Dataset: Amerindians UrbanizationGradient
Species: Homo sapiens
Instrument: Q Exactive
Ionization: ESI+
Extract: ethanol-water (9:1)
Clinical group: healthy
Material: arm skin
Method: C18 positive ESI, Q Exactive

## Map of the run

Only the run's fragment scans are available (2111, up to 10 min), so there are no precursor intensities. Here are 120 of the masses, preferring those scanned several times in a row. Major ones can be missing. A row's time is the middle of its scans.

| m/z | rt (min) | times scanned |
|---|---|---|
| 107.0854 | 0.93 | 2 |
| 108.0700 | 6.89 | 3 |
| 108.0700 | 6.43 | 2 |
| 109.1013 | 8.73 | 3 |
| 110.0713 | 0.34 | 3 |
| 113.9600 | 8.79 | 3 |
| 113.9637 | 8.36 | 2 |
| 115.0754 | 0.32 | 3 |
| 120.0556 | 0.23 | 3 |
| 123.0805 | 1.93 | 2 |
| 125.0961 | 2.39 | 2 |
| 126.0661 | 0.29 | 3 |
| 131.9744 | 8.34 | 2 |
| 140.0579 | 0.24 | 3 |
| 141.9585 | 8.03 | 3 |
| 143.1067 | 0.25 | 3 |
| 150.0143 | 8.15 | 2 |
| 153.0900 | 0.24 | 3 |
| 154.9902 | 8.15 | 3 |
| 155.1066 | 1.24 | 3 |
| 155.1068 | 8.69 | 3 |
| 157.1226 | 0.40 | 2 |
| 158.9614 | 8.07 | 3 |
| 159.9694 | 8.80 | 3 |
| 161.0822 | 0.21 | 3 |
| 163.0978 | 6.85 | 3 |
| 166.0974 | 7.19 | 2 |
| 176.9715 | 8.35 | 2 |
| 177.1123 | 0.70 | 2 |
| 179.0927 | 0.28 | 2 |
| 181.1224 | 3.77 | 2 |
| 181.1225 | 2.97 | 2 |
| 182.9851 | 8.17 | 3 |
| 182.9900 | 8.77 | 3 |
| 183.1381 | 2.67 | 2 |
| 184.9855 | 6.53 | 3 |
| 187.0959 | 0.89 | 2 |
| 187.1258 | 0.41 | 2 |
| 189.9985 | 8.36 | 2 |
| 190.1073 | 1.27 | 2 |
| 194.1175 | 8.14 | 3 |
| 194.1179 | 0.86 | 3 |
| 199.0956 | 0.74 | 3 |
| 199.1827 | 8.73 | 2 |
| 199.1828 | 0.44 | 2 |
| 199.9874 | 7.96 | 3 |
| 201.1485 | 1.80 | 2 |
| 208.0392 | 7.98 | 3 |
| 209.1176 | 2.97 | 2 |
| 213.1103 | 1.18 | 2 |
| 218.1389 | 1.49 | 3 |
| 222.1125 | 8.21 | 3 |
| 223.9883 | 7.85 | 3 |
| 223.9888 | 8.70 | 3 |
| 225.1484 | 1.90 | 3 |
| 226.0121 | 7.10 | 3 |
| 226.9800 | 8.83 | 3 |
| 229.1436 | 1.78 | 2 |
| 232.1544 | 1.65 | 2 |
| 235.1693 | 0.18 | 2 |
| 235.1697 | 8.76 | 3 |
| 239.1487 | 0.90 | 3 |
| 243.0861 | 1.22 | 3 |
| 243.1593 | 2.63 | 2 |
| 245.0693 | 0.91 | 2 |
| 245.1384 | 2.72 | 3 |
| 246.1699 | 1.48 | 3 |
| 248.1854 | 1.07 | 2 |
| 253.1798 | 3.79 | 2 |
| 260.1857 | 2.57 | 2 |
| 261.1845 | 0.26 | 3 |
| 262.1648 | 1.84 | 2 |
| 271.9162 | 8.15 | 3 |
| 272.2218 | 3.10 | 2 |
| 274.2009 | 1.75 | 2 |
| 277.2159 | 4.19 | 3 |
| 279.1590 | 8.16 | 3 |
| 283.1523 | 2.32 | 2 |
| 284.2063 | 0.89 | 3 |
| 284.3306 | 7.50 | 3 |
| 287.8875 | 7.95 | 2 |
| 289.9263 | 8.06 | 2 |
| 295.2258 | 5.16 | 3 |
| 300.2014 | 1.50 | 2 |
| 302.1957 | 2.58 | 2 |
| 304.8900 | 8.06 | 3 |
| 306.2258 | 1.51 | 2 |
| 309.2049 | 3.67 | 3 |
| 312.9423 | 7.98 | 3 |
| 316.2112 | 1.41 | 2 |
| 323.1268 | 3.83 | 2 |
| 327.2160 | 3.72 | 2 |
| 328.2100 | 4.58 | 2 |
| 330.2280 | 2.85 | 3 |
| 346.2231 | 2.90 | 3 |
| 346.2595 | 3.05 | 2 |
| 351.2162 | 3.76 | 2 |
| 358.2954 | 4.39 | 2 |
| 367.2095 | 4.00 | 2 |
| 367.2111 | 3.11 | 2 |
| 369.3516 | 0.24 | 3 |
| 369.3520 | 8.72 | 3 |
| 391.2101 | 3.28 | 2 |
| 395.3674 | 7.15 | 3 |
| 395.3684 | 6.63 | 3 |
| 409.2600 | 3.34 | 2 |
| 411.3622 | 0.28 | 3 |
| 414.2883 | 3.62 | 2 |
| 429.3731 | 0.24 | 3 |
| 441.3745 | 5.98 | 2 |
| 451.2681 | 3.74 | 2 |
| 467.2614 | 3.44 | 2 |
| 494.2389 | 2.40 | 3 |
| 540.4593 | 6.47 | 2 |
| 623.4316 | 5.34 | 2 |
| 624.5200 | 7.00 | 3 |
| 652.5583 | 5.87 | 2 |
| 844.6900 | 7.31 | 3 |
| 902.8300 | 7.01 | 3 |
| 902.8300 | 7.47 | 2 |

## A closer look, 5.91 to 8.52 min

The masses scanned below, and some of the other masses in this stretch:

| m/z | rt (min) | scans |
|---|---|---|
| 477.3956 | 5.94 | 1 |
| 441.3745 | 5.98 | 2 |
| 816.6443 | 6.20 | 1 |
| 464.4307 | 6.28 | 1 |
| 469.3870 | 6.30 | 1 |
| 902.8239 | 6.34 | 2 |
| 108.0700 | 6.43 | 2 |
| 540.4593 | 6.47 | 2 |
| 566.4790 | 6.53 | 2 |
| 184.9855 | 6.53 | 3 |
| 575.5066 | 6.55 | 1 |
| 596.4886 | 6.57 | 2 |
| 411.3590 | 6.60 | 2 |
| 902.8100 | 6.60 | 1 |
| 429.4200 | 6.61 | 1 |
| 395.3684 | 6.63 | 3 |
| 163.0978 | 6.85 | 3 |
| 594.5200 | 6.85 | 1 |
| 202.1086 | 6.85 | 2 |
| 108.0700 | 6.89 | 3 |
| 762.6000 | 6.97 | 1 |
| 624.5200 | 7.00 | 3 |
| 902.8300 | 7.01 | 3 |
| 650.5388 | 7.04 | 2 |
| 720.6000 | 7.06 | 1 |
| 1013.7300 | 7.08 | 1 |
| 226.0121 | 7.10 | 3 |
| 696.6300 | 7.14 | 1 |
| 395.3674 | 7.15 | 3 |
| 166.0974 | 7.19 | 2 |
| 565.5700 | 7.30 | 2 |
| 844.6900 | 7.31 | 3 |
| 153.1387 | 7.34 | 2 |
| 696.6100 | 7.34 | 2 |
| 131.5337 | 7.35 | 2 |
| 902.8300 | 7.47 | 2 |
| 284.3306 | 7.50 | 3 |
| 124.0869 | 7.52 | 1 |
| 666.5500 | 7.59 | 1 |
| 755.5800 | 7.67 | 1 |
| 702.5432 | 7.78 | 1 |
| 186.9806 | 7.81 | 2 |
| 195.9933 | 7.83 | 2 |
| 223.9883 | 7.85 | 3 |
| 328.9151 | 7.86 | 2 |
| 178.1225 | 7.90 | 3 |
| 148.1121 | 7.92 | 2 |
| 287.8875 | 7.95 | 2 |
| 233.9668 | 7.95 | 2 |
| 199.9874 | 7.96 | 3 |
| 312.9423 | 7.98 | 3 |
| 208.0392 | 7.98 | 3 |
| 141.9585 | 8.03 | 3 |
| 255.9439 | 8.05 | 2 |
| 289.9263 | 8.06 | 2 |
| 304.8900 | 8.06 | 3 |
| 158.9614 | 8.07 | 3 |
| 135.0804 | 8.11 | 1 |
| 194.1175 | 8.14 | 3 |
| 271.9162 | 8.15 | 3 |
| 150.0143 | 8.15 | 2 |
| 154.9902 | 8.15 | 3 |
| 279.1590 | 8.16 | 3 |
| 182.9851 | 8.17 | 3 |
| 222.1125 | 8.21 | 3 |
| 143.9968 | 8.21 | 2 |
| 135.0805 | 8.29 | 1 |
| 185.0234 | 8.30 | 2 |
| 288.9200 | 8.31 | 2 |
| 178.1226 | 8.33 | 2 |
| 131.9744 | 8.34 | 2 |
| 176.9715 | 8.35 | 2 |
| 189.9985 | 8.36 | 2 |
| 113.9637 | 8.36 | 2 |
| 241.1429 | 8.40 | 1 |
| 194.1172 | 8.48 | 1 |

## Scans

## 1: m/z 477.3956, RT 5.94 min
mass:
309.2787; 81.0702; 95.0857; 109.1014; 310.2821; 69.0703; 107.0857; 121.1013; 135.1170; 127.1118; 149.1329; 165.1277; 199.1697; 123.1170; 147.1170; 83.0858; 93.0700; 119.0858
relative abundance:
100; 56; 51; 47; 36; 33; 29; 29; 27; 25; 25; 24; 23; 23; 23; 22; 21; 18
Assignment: Ion C30H53O4+, likely [M+H]+ of C30H52O4; structure open. (p = 0.85).
Chance of each structure for C30H52O4 [M+H]+: Protopanaxatriol, CC(C)=CCCC(C)(O)C1CCC2(C)C1C(O)CC1C3(C)CCC(O)C(C)(C)C3C(O)CC12C 17%; CC(C)=CCCC(C)=CCCC(C)=CCCC(O)C1(C)CCC(C2(C)CCC(C(C)(C)O)O2)O1 14%; Panaxatriol, CC1(C)CCCC(C)(C2CCC3(C)C2C(O)CC2C4(C)CCC(O)C(C)(C)C4C(O)CC23C)O1 10%; something else 59%
Fragment ions: 309.2787 = C20H37O2+; 199.1697 = C12H23O2+; 165.1277 = C11H17O+; 149.1329 = C11H17+; 147.1170 = C11H15+; 135.1170 = C10H15+; 127.1118 = C8H15O+; 123.1170 = C9H15+; 119.0858 = C9H11+; 109.1014 = C8H13+; 107.0857 = C8H11+; 95.0857 = C7H11+; 93.0700 = C7H9+; 83.0858 = C6H11+; 81.0702 = C6H9+; 69.0703 = C5H9+

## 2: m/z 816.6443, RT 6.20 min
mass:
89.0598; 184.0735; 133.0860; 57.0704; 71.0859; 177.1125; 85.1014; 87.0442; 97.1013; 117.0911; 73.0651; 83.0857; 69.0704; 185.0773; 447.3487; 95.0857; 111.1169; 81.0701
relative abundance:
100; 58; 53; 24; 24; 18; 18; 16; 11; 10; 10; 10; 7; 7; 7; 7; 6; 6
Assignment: Lipid: PC 38:1 (C46H90NO8P, [M+H]+).
Fragment ions: 447.3487 = C28H47O4+; 184.0735 = C5H15NO4P+; 117.0911 = C6H13O2+; 111.1169 = C8H15+; 97.1013 = C7H13+; 95.0857 = C7H11+; 87.0442 = C4H7O2+; 85.1014 = C6H13+; 83.0857 = C6H11+; 81.0701 = C6H9+; 73.0651 = C4H9O+; 71.0859 = C5H11+; 69.0704 = C5H9+; 57.0704 = C4H9+

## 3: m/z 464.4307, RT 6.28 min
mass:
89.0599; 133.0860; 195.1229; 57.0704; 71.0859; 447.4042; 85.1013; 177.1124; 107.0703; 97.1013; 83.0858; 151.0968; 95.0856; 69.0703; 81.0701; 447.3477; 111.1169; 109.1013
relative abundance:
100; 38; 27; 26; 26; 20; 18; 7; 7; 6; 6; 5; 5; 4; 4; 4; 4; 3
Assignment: Tentatively 2-[2-[2-(2-octadecoxyethoxy)ethoxy]ethoxy]ethanol, CCCCCCCCCCCCCCCCCCOCCOCCOCCOCCO or a related isomer (C26H54O5, [M+NH4]+). (p = 0.67). Likely class: Organooxygen compounds.
Fragment ions: 447.4042 = C26H55O5+ (NH3 lost); 195.1229 = C8H19O5+; 151.0968 = C6H15O4+; 107.0703 = C4H11O3+; 97.1013 = C7H13+; 95.0856 = C7H11+; 85.1013 = C6H13+; 83.0858 = C6H11+; 81.0701 = C6H9+; 71.0859 = C5H11+; 69.0703 = C5H9+; 57.0704 = C4H9+

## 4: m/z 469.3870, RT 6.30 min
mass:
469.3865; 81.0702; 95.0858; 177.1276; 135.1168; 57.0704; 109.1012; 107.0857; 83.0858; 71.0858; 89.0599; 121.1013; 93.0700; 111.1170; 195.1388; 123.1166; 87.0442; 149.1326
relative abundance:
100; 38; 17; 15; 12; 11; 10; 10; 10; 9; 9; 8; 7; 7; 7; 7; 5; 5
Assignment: Appears at about the same time as scan 3, and the two masses fit one molecule, C26H54O5, as [M+NH4]+ there and [M+Na]+ here. Without that clue: Best ion formula, uncertain: C28H53O5+. This ion alone may not settle the call. (p = 0.69).
Fragment ions: 469.3865 = C28H53O5+ (precursor); 195.1388 = C12H19O2+; 177.1276 = C12H17O+; 149.1326 = C11H17+; 135.1168 = C10H15+; 123.1166 = C9H15+; 111.1170 = C8H15+; 109.1012 = C8H13+; 107.0857 = C8H11+; 95.0858 = C7H11+; 93.0700 = C7H9+; 87.0442 = C4H7O2+; 83.0858 = C6H11+; 81.0702 = C6H9+; 71.0858 = C5H11+; 57.0704 = C4H9+

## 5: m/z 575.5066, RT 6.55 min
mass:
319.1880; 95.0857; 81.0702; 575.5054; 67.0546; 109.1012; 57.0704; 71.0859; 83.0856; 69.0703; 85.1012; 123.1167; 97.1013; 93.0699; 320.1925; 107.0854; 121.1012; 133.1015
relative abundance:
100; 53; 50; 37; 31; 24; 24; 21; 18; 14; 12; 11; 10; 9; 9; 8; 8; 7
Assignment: Fragments with one fitting formula: 123.1167 C9H15+, 109.1012 C8H13+, 107.0854 C8H11+, 97.1013 C7H13+, 95.0857 C7H11+, 93.0699 C7H9+, 85.1012 C6H13+, 83.0856 C6H11+, 81.0702 C6H9+, 71.0859 C5H11+, 69.0703 C5H9+, 67.0546 C5H7+, 57.0704 C4H9+.

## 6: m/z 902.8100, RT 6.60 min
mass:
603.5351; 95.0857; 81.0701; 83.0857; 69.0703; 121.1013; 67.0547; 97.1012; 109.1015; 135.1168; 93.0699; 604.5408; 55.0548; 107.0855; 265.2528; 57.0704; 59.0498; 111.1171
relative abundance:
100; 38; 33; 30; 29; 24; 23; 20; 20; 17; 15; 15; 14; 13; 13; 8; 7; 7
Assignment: Ion C57H108NO6+, likely [M+NH4]+ of C57H104O6; structure open. (p = 0.97).
Fragment ions: 603.5351 = C39H71O4+; 265.2528 = C18H33O+; 135.1168 = C10H15+; 111.1171 = C8H15+; 109.1015 = C8H13+; 107.0855 = C8H11+; 97.1012 = C7H13+; 95.0857 = C7H11+; 93.0699 = C7H9+; 83.0857 = C6H11+; 81.0701 = C6H9+; 69.0703 = C5H9+; 67.0547 = C5H7+; 59.0498 = C3H7O+; 57.0704 = C4H9+; 55.0548 = C4H7+

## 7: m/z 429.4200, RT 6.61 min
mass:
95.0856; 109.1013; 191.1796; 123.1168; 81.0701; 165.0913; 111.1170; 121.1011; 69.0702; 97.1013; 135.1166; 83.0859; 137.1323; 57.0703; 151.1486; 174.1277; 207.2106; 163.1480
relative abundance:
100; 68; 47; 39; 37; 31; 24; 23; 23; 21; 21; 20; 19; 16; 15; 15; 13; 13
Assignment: Ranked ion formulas (unconfirmed): C29H53N2+ 0.49. Fragments with one fitting formula: 174.1277 C12H16N+, 163.1480 C12H19+, 151.1486 C11H19+, 137.1323 C10H17+, 135.1166 C10H15+, 123.1168 C9H15+, 111.1170 C8H15+, 109.1013 C8H13+, 97.1013 C7H13+, 95.0856 C7H11+, 83.0859 C6H11+, 81.0701 C6H9+, 69.0702 C5H9+, 57.0703 C4H9+.

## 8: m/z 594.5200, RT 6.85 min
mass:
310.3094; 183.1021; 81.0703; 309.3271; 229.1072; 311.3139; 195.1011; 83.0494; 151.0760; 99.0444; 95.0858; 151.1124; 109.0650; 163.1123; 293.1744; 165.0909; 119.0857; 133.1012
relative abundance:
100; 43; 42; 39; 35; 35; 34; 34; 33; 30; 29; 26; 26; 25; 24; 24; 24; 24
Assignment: Ranked ion formulas (unconfirmed): C35H68N3O4+ 0.12. Fragments with one fitting formula: 163.1123 C11H15O+, 151.1124 C10H15O+, 119.0857 C9H11+, 99.0444 C5H7O2+, 95.0858 C7H11+, 81.0703 C6H9+.

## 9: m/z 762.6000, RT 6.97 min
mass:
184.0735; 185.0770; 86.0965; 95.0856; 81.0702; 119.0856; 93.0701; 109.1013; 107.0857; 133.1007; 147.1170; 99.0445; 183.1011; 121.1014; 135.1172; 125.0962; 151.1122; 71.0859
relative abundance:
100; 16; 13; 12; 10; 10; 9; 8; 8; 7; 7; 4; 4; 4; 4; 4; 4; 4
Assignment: Level 3: PC 34:0 | C42H84NO8P | [M+H]+.
Fragment ions: 184.0735 = C5H15NO4P+; 183.1011 = C10H15O3+; 147.1170 = C11H15+; 135.1172 = C10H15+; 119.0856 = C9H11+; 109.1013 = C8H13+; 107.0857 = C8H11+; 99.0445 = C5H7O2+; 95.0856 = C7H11+; 93.0701 = C7H9+; 86.0965 = C5H12N+; 81.0702 = C6H9+

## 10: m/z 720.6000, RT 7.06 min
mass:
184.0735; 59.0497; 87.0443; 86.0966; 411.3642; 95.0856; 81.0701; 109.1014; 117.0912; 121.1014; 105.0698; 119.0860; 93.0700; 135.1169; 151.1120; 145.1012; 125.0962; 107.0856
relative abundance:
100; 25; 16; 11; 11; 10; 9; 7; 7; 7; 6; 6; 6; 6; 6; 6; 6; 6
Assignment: Ranked ion formulas (unconfirmed): C39H83N3O6P+ 0.10. Fragments with one fitting formula: 145.1012 C11H13+, 135.1169 C10H15+, 119.0860 C9H11+, 109.1014 C8H13+, 107.0856 C8H11+, 105.0698 C8H9+, 95.0856 C7H11+, 93.0700 C7H9+, 87.0443 C4H7O2+, 86.0966 C5H12N+, 81.0701 C6H9+, 59.0497 C3H7O+.

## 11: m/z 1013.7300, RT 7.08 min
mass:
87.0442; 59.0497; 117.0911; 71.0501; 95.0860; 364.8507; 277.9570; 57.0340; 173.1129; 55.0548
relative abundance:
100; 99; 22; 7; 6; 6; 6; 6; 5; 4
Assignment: Fragments with one fitting formula: 95.0860 C7H11+, 87.0442 C4H7O2+, 71.0501 C4H7O+, 59.0497 C3H7O+, 57.0340 C3H5O+.

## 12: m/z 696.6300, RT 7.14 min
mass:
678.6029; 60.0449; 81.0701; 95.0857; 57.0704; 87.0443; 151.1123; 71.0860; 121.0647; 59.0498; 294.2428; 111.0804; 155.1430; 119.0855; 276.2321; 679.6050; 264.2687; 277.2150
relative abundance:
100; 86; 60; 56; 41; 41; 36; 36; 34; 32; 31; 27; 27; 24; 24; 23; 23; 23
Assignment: Fragments with one fitting formula: 151.1123 C10H15O+, 119.0855 C9H11+, 95.0857 C7H11+, 87.0443 C4H7O2+, 81.0701 C6H9+, 71.0860 C5H11+, 60.0449 C2H6NO+, 59.0498 C3H7O+, 57.0704 C4H9+.

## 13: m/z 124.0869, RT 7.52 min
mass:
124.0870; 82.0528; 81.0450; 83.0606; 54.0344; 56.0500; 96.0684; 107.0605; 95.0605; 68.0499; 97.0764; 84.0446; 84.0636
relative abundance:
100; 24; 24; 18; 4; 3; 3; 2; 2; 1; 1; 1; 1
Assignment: The ion is C6H10N3+. (p = 1.00).
Fragment ions: 124.0870 = C6H10N3+ (precursor); 107.0605 = C6H7N2+ (NH3 lost); 97.0764 = C5H9N2+ (HCN lost); 95.0605 = C5H7N2+ (CH3N lost); 83.0606 = C4H7N2+ (C2H3N lost); 81.0450 = C4H5N2+ (C2H5N lost); 68.0499 = C4H6N+ (C2H4N2 lost); 56.0500 = C3H6N+ (C3H4N2 lost); 54.0344 = C3H4N+ (C3H6N2 lost)

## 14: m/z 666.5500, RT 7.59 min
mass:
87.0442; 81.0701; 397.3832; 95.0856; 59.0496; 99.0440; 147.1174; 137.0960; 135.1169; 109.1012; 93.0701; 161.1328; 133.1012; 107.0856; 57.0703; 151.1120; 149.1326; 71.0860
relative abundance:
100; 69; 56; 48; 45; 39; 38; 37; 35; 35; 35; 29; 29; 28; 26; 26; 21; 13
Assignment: Ranked ion formulas (unconfirmed): C36H76NO9+ 0.43. Fragments with one fitting formula: 161.1328 C12H17+, 149.1326 C11H17+, 147.1174 C11H15+, 135.1169 C10H15+, 109.1012 C8H13+, 107.0856 C8H11+, 95.0856 C7H11+, 93.0701 C7H9+, 87.0442 C4H7O2+, 81.0701 C6H9+, 71.0860 C5H11+, 59.0496 C3H7O+, 57.0703 C4H9+.

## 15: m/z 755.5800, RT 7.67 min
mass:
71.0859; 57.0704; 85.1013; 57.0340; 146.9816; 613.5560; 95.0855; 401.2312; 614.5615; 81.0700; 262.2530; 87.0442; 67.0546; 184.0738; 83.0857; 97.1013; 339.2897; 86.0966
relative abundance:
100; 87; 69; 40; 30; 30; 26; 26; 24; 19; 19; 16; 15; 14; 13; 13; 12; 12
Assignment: Ranked ion formulas (unconfirmed): C42H79N2O9+ 0.15. Losses from the precursor: C2H8NO4P to 614.5615. Fragments with one fitting formula: 97.1013 C7H13+, 95.0855 C7H11+, 87.0442 C4H7O2+, 86.0966 C5H12N+, 85.1013 C6H13+, 83.0857 C6H11+, 81.0700 C6H9+, 71.0859 C5H11+, 67.0546 C5H7+, 57.0704 C4H9+, 57.0340 C3H5O+.

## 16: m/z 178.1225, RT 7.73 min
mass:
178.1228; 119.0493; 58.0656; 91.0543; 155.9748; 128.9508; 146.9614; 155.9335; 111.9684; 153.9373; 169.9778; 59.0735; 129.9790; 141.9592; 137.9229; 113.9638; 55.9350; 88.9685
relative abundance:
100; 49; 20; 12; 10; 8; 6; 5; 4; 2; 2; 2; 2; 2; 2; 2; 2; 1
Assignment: The ion is C11H16NO+. (p = 1.00).
Chance of each structure for C11H16NO [M]+: (2-formylphenyl)methyl-trimethylazanium, C[N+](C)(C)Cc1ccccc1C=O 28%; trimethyl(phenacyl)azanium, C[N+](C)(C)CC(=O)c1ccccc1 17%; (3-formylphenyl)methyl-trimethylazanium, C[N+](C)(C)Cc1cccc(C=O)c1 11%; (4-formylphenyl)methyl-trimethylazanium, C[N+](C)(C)Cc1ccc(C=O)cc1 7%; something else 37%
Fragment ions: 178.1228 = C11H16NO+ (precursor); 119.0493 = C8H7O+ (C3H9N lost); 91.0543 = C7H7+ (C4H9NO lost); 58.0656 = C3H8N+

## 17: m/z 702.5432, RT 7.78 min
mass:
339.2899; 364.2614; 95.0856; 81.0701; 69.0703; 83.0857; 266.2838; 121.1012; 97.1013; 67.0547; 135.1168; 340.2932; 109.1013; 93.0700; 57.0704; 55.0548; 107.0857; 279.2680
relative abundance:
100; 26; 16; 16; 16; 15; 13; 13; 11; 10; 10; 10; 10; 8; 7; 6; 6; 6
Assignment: [M+H]+ of PE O-34:2, C39H76NO7P. (p = 0.91).
Fragment ions: 364.2614 = C18H39NO4P+; 339.2899 = C21H39O3+; 279.2680 = C19H35O+; 266.2838 = C18H36N+; 135.1168 = C10H15+; 109.1013 = C8H13+; 107.0857 = C8H11+; 97.1013 = C7H13+; 95.0856 = C7H11+; 93.0700 = C7H9+; 83.0857 = C6H11+; 81.0701 = C6H9+; 69.0703 = C5H9+; 67.0547 = C5H7+; 57.0704 = C4H9+; 55.0548 = C4H7+

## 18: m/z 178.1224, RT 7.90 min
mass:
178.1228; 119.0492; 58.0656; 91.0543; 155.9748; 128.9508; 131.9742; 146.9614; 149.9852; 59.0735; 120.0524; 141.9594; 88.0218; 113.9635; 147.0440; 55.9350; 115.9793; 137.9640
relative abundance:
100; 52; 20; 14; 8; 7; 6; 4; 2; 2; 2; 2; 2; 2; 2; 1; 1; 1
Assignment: The ion is C11H16NO+. (p = 1.00).
Chance of each structure for C11H16NO [M]+: (2-formylphenyl)methyl-trimethylazanium, C[N+](C)(C)Cc1ccccc1C=O 28%; trimethyl(phenacyl)azanium, C[N+](C)(C)CC(=O)c1ccccc1 17%; (3-formylphenyl)methyl-trimethylazanium, C[N+](C)(C)Cc1cccc(C=O)c1 11%; (4-formylphenyl)methyl-trimethylazanium, C[N+](C)(C)Cc1ccc(C=O)cc1 7%; something else 37%
Fragment ions: 178.1228 = C11H16NO+ (precursor); 119.0492 = C8H7O+ (C3H9N lost); 91.0543 = C7H7+ (C4H9NO lost); 58.0656 = C3H8N+

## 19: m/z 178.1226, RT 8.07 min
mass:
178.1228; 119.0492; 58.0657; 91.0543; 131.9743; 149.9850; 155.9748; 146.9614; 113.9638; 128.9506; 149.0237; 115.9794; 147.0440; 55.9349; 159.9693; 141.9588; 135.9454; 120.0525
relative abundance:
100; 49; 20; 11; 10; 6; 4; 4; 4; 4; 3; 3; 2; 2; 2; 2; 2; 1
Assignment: The ion is C11H16NO+. Possibly formed in the source. (p = 0.99).
Fragment ions: 178.1228 = C11H16NO+ (precursor); 119.0492 = C8H7O+ (C3H9N lost); 91.0543 = C7H7+ (C4H9NO lost); 58.0657 = C3H8N+

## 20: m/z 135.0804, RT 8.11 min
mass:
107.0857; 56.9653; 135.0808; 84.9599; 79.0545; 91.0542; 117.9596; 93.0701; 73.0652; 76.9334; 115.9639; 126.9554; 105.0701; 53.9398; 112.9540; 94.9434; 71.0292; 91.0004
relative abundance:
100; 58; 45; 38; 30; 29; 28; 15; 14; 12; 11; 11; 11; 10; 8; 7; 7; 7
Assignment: The ion is C9H11O+. Possibly formed in the source. (p = 1.00).
Fragment ions: 135.0808 = C9H11O+ (precursor); 107.0857 = C8H11+ (CO lost); 105.0701 = C8H9+ (CH2O lost); 93.0701 = C7H9+ (C2H2O lost); 91.0542 = C7H7+ (C2H4O lost); 79.0545 = C6H7+ (C3H4O lost)

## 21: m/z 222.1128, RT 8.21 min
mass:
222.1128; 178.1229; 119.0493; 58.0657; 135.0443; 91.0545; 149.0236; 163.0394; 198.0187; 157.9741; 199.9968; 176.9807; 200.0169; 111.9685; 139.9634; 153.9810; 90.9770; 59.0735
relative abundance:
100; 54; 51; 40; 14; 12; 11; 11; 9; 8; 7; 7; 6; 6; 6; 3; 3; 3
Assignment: The ion is C12H16NO3+. (p = 1.00).
Chance of each structure for C12H16NO3 [M]+: C[N+](C)(C)CC(=O)c1ccc(C(=O)O)cc1 (in silico) 9%; C[N+](C)(C)C(C(=O)O)C(=O)c1ccccc1 (in silico) 7%; something else 84%
Fragment ions: 222.1128 = C12H16NO3+ (precursor); 178.1229 = C11H16NO+ (CO2 lost); 163.0394 = C9H7O3+ (C3H9N lost); 149.0236 = C8H5O3+ (C4H11N lost); 135.0443 = C8H7O2+ (C4H9NO lost); 119.0493 = C8H7O+; 91.0545 = C7H7+; 58.0657 = C3H8N+

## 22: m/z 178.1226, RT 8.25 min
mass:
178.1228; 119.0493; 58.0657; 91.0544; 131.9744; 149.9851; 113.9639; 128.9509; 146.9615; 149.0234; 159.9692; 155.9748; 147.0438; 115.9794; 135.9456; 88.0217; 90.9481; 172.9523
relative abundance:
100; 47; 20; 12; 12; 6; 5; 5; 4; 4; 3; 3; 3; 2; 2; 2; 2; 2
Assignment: The ion is C11H16NO+. (p = 0.99).
Fragment ions: 178.1228 = C11H16NO+ (precursor); 119.0493 = C8H7O+ (C3H9N lost); 91.0544 = C7H7+ (C4H9NO lost); 58.0657 = C3H8N+

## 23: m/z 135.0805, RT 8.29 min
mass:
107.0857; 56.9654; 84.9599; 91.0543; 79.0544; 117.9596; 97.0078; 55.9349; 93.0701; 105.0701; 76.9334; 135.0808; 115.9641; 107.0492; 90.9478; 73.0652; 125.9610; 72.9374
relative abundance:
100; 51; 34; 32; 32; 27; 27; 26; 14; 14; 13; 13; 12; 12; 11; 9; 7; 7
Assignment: The ion is C9H11O+. Possibly formed in the source. (p = 0.99).
Fragment ions: 135.0808 = C9H11O+ (precursor); 107.0857 = C8H11+ (CO lost); 107.0492 = C7H7O+ (C2H4 lost); 105.0701 = C8H9+ (CH2O lost); 93.0701 = C7H9+ (C2H2O lost); 91.0543 = C7H7+ (C2H4O lost); 79.0544 = C6H7+ (C3H4O lost)

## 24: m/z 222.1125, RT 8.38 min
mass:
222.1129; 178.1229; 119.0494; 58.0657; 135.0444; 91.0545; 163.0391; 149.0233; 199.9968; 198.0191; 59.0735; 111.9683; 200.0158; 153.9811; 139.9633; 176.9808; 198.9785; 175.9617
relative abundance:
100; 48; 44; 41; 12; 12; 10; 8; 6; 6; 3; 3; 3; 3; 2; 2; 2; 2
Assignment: The ion is C12H16NO3+. (p = 1.00).
Chance of each structure for C12H16NO3 [M]+: C[N+](C)(C)CC(=O)c1ccc(C(=O)O)cc1 (in silico) 9%; C[N+](C)(C)C(C(=O)O)C(=O)c1ccccc1 (in silico) 7%; something else 84%
Fragment ions: 222.1129 = C12H16NO3+ (precursor); 178.1229 = C11H16NO+ (CO2 lost); 163.0391 = C9H7O3+ (C3H9N lost); 149.0233 = C8H5O3+ (C4H11N lost); 135.0444 = C8H7O2+ (C4H9NO lost); 119.0494 = C8H7O+; 91.0545 = C7H7+; 58.0657 = C3H8N+

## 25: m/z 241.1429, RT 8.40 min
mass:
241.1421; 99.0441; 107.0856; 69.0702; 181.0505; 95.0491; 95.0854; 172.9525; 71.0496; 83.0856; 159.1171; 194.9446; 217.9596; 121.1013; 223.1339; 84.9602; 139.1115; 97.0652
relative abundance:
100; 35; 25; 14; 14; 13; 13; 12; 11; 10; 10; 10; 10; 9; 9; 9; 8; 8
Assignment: Ion C13H21O4+, likely [M+H]+ of C13H20O4; structure open. (p = 0.95).
Chance of each structure for C13H20O4 [M+H]+: 9-hydroxy-3-methyl-8-oxo-dodec-trans-6-en-4-olide, CCCC(O)C(=O)C=CCC1OC(=O)CC1C 9%; CC1=CC(=O)C2(O1)C(C)(C)CC(O)CC2(C)O 3%; something else 88%
Fragment ions: 241.1421 = C13H21O4+ (precursor); 223.1339 = C13H19O3+ (H2O lost); 159.1171 = C12H15+; 139.1115 = C9H15O+; 107.0856 = C8H11+; 99.0441 = C5H7O2+; 97.0652 = C6H9O+; 95.0854 = C7H11+; 95.0491 = C6H7O+; 83.0856 = C6H11+; 71.0496 = C4H7O+; 69.0702 = C5H9+

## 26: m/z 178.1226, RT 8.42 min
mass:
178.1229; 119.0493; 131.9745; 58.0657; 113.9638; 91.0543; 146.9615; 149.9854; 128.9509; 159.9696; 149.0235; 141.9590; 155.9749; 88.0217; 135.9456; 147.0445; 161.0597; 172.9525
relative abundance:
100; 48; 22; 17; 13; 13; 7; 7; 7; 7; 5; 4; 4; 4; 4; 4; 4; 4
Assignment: The ion is C11H16NO+. (p = 0.99).
Fragment ions: 178.1229 = C11H16NO+ (precursor); 119.0493 = C8H7O+ (C3H9N lost); 91.0543 = C7H7+ (C4H9NO lost); 58.0657 = C3H8N+

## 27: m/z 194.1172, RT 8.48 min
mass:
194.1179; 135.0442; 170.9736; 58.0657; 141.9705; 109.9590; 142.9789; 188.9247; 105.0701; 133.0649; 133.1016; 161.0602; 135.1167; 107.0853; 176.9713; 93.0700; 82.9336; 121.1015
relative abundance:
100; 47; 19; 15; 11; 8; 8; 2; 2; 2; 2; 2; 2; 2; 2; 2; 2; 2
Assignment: The ion is C11H16NO2+. (p = 0.99).
Chance of each structure: 4-[2-(methylamino)propyl]benzoic acid, CNC(C)Cc1ccc(C(=O)O)cc1 as [M+H]+ 6%; 3,4-Methylenedioxy-N-methylamphetamine (MDMA), CNC(C)Cc1ccc2c(c1)OCO2 as [M+H]+ 6%; (4-carboxyphenyl)methyl-trimethylazanium, C[N+](C)(C)Cc1ccc(C(=O)O)cc1 as [M]+ 5%; something else 83%
Fragment ions: 194.1179 = C11H16NO2+ (precursor); 135.1167 = C10H15+ (CHNO2 lost); 135.0442 = C8H7O2+ (C3H9N lost); 133.0649 = C9H9O+ (C2H7NO lost); 105.0701 = C8H9+ (C3H7NO2 lost); 58.0657 = C3H8N+

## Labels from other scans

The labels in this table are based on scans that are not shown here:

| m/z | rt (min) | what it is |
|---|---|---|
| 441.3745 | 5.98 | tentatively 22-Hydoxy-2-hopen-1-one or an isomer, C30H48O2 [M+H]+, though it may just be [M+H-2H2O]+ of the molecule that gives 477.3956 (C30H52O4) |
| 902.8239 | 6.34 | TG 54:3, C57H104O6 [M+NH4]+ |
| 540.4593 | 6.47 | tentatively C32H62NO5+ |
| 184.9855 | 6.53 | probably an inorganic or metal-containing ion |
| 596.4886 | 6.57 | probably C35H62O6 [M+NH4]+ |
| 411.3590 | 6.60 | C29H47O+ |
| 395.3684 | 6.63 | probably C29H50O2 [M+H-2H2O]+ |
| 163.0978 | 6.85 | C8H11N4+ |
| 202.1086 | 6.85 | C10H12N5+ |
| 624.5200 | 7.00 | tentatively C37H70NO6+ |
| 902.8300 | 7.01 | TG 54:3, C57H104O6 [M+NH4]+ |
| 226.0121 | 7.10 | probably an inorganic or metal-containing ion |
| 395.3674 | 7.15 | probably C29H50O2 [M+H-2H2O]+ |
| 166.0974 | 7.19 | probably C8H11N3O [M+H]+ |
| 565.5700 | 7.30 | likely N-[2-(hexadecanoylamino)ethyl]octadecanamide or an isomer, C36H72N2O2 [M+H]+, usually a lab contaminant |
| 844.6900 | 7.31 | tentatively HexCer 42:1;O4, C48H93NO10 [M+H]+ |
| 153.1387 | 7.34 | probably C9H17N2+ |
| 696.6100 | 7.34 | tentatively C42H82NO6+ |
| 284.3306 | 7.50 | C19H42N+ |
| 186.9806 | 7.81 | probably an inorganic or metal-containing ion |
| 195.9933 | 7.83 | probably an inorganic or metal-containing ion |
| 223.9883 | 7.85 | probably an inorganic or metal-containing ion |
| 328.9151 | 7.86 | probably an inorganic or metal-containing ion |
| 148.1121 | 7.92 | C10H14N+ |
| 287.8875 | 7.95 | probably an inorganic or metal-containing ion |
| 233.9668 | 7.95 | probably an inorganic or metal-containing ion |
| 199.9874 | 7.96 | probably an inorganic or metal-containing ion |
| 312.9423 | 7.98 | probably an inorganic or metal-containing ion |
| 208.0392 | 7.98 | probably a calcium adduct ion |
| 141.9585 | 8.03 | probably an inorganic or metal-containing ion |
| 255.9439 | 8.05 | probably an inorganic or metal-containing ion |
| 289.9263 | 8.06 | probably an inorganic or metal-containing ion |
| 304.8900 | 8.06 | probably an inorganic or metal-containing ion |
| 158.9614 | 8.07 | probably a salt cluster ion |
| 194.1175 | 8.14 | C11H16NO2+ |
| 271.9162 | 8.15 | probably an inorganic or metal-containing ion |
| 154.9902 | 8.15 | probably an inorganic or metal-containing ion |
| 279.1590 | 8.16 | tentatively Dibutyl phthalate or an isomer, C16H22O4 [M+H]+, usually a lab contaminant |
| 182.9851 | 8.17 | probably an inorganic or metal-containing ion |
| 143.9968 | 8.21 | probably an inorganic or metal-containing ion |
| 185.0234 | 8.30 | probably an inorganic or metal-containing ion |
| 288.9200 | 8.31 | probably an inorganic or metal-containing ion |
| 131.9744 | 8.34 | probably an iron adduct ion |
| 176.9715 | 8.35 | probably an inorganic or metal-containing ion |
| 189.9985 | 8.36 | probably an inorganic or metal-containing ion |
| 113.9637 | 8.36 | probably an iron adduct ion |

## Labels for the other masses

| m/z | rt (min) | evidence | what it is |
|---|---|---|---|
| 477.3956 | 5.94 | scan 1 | probably C30H52O4 [M+H]+ |
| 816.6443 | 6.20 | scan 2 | PC 38:1, C46H90NO8P [M+H]+ |
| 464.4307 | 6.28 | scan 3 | tentatively 2-[2-[2-(2-octadecoxyethoxy)ethoxy]ethoxy]ethanol or an isomer, C26H54O5 [M+NH4]+, usually a lab contaminant |
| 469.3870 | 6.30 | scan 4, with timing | tentatively C28H53O5+, though it may just be [M+Na]+ of the molecule that gives 464.4307 (C26H54O5), usually a lab contaminant |
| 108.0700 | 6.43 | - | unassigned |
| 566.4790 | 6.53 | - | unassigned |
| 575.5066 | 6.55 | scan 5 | unassigned |
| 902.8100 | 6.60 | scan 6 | probably C57H104O6 [M+NH4]+ |
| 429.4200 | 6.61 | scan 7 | unassigned |
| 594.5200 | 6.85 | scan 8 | unassigned |
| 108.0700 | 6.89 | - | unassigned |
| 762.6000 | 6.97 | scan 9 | PC 34:0, C42H84NO8P [M+H]+ |
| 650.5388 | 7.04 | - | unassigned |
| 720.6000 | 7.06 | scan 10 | unassigned |
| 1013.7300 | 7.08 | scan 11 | unassigned |
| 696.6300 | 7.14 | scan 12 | unassigned |
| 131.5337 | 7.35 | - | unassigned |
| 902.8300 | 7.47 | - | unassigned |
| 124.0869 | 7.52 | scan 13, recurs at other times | C6H10N3+ (perhaps background, or a peak's tail) |
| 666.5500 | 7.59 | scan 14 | unassigned |
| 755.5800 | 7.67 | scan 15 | unassigned |
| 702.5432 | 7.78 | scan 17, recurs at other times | PE O-34:2, C39H76NO7P [M+H]+ (perhaps background, or a peak's tail) |
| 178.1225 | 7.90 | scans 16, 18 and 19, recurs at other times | C11H16NO+ (perhaps background, or a peak's tail) |
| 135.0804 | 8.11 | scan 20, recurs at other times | C9H11O+ (perhaps background, or a peak's tail) |
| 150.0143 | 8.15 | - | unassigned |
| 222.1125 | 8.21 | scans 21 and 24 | C12H16NO3+ |
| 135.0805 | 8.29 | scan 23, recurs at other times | C9H11O+ (perhaps background, or a peak's tail) |
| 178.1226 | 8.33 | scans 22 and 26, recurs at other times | C11H16NO+ (perhaps background, or a peak's tail) |
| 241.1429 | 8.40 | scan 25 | probably C13H20O4 [M+H]+ |
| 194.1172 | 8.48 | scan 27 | C11H16NO2+ |